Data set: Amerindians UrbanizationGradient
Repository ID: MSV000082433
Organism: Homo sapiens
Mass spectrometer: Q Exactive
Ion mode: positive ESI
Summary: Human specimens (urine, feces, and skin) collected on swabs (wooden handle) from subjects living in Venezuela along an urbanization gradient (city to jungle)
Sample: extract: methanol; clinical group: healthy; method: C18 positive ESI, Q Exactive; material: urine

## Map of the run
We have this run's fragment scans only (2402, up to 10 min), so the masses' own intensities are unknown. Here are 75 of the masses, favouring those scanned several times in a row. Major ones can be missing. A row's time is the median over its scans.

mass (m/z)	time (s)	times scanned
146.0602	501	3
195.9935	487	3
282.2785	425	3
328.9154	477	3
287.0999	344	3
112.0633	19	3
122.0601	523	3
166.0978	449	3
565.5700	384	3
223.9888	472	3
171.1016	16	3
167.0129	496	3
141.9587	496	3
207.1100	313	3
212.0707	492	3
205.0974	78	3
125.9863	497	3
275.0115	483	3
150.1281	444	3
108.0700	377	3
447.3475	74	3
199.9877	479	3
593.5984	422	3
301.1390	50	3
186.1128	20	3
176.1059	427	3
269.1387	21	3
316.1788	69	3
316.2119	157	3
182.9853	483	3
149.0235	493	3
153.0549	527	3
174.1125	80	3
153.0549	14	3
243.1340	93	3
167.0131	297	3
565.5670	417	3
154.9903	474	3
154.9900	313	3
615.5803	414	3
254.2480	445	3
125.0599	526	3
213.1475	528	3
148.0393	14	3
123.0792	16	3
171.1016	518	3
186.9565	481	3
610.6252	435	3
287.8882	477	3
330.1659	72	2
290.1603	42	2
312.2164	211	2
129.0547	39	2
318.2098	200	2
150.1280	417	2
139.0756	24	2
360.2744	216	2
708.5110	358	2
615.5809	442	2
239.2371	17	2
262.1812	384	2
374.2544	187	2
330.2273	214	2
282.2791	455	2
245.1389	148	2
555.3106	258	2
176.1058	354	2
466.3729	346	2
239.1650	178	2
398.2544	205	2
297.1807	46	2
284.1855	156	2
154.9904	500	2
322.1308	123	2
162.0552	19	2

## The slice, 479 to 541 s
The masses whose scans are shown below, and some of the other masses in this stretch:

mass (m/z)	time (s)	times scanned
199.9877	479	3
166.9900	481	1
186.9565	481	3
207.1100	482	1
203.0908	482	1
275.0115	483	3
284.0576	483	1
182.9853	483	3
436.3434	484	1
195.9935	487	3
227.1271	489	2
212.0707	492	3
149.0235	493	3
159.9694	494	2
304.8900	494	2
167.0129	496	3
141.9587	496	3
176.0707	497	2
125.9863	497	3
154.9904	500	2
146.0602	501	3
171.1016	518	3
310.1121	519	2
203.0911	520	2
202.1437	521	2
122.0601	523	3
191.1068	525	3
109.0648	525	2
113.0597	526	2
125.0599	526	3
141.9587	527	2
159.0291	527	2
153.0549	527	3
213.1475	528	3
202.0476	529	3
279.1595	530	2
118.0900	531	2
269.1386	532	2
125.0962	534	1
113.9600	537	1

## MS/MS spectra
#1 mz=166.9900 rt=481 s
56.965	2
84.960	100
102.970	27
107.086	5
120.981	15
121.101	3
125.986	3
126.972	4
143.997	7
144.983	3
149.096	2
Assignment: Likely inorganic or metal-containing ion.

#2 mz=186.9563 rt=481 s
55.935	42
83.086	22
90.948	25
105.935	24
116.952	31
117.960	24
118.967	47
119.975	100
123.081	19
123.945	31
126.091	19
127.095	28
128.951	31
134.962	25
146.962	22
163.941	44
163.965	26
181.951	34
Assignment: Likely inorganic or metal-containing ion.

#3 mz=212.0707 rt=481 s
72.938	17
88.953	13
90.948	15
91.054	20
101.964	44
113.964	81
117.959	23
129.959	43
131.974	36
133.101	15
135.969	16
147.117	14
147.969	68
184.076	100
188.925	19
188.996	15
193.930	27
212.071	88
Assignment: Precursor loses CO to 184.076. Small ions: 133.101 C10H13+, 91.054 C7H7+. Commonly read as 91.054 (benzyl or tropylium), though other structures fit.

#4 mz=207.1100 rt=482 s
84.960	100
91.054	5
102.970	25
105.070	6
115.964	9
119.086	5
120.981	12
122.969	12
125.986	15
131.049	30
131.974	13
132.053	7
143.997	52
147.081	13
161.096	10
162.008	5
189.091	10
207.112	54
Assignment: No annotation.

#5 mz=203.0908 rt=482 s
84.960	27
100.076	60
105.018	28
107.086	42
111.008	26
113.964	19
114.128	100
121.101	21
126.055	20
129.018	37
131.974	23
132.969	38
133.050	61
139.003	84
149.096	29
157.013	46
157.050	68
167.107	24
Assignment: Precursor loses C2H6O to 157.050. Small ions: 105.018 C3H5O4+.

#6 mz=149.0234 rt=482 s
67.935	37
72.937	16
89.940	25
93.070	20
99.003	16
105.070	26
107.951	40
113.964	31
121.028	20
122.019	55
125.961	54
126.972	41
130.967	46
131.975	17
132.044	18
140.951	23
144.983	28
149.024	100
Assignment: Likely inorganic or metal-containing ion.

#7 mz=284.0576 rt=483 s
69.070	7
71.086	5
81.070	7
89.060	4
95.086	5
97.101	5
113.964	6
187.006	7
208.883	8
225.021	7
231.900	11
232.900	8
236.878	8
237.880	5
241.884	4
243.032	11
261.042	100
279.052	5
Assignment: Small ions: 95.086 C7H11+, 81.070 C6H9+, 71.086 C5H11+, 69.070 C5H9+.

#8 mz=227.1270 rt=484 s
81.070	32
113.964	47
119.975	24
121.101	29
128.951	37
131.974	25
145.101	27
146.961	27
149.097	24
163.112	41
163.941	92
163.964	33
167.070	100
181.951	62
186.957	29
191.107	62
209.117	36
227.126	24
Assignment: Ion C12H19O4+, likely [M+H]+ of C12H18O4; structure open. A better scan would help confirm this.
Assigned peaks:
  81.070: C6H9+
  121.101: C9H13+
  145.101: C11H13+
  149.097: C10H13O+
  163.112: C11H15O+
  167.070: C9H11O3+
  191.107: C12H15O2+
  209.117: C12H17O3+
  227.126: C12H19O4+ precursor

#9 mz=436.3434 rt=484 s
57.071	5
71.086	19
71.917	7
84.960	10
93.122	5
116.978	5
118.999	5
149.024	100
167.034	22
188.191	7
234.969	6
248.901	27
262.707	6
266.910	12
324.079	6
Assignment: Tentatively Diisononyl phthalate, CC(C)CCCCCCOC(=O)c1ccccc1C(=O)OCCCCCCC(C)C or a related isomer (C26H42O4, [M+NH4]+). Class: Benzene and substituted derivatives. A better scan would help confirm this.
Possible structures for C26H42O4 [M+NH4]+ (probability):
  Diisononyl phthalate, CC(C)CCCCCCOC(=O)c1ccccc1C(=O)OCCCCCCC(C)C, p=35%
  Dinonyl phthalate, CCCCCCCCCOC(=O)c1ccccc1C(=O)OCCCCCCCCC, p=7%
  Octyl decyl phthalate, CCCCCCCCCCOC(=O)c1ccccc1C(=O)OCCCCCCCC, p=5%
  2-octadecoxycarbonylbenzoic acid, CCCCCCCCCCCCCCCCCCOC(=O)c1ccccc1C(=O)O, p=3%
  something else, p=50%
Assigned peaks:
  57.071: C4H9+
  71.086: C5H11+
  149.024: C8H5O3+
  167.034: C8H7O4+

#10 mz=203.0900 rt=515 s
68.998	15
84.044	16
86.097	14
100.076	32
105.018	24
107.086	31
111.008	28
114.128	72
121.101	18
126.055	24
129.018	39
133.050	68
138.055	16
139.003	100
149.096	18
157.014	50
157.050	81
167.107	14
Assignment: Small ions: 105.018 C3H5O4+, 84.044 C4H6NO+. Commonly read as 84.044 (glutamate or glutamine fragment), though other structures fit.

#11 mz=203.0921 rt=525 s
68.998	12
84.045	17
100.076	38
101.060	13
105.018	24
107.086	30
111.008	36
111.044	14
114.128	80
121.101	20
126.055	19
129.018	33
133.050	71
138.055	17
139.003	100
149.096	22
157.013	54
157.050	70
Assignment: Precursor loses C2H6O to 157.050. Small ions: 149.096 C10H13O+, 138.055 C7H8NO2+, 126.055 C6H8NO2+, 111.044 C6H7O2+, 105.018 C3H5O4+, 100.076 C5H10NO+, 84.045 C4H6NO+. Commonly read as 84.045 (glutamate or glutamine fragment), though other structures fit.

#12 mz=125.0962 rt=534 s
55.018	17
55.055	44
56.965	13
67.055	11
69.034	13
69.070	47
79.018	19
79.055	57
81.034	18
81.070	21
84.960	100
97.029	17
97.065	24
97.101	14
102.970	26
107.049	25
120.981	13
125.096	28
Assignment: The ion is C8H13O+.
Assigned peaks:
  55.018: C3H3O+
  55.055: C4H7+
  67.055: C5H7+
  69.034: C4H5O+
  69.070: C5H9+
  79.055: C6H7+
  81.034: C5H5O+
  81.070: C6H9+
  97.065: C6H9O+
  97.101: C7H13+
  125.096: C8H13O+ precursor

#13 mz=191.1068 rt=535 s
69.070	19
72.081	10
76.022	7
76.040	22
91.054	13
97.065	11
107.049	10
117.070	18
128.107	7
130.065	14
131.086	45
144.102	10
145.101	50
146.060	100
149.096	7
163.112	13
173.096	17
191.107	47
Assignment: The ion is C12H15O2+.
Possible structures (probability):
  Ligustilide, CCCC=C1OC(=O)C2=C1CCC=C2 as [M+H]+, p=8%
  2-[4-oxo-5-[(Z)-pent-2-enyl]cyclopent-2-en-1-yl]acetic acid, CCC=CCC1C(=O)C=CC1CC(=O)O as [M+H-H2O]+, p=4%
  something else, p=88%
Assigned peaks:
  69.070: C5H9+
  91.054: C7H7+
  97.065: C6H9O+
  107.049: C7H7O+
  117.070: C9H9+
  131.086: C10H11+
  145.101: C11H13+
  149.096: C10H13O+
  163.112: C11H15O+
  173.096: C12H13O+
  191.107: C12H15O2+ precursor

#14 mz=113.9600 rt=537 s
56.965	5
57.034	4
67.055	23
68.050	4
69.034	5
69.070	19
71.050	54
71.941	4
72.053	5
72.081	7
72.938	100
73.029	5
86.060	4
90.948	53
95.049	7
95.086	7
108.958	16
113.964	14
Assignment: Likely inorganic or metal-containing ion. A better scan would help confirm this.

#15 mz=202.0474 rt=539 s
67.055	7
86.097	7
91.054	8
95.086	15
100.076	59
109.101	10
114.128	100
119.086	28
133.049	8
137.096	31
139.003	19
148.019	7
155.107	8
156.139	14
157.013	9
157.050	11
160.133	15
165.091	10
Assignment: Tentative composition C9H9NNaO3+. This ion alone may not settle the call. Much of the strong signal is not assigned to this ion.

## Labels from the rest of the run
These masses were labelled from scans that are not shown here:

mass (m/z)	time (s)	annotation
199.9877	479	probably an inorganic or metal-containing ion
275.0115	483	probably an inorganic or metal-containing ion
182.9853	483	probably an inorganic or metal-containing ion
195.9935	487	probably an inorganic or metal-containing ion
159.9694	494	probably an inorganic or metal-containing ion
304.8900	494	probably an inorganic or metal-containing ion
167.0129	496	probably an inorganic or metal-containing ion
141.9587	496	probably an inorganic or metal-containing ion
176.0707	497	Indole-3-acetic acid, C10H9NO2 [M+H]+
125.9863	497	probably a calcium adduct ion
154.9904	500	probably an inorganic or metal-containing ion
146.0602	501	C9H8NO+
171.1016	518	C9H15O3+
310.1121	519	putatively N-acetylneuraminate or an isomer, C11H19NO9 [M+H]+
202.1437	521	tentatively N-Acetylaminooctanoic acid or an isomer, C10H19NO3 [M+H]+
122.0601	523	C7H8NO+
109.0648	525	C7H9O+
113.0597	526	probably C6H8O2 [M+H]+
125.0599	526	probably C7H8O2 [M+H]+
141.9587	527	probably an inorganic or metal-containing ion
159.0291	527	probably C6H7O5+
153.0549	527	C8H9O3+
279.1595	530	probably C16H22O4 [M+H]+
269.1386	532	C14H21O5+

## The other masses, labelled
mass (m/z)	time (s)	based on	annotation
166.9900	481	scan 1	probably an inorganic or metal-containing ion
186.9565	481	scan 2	probably an inorganic or metal-containing ion
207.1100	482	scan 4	unknown
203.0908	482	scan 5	unknown
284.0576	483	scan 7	unknown
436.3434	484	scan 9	tentatively Diisononyl phthalate or an isomer, C26H42O4 [M+NH4]+, usually a lab contaminant
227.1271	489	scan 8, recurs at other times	probably C12H18O4 [M+H]+ (perhaps background, or a peak's tail)
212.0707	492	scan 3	unknown
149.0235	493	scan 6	probably an inorganic or metal-containing ion
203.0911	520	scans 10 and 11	unknown
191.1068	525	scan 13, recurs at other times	C12H15O2+ (perhaps background, or a peak's tail)
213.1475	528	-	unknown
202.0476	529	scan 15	tentatively C9H9NNaO3+ (the spectrum may be mixed)
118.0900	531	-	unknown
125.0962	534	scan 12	C8H13O+
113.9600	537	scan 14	probably an inorganic or metal-containing ion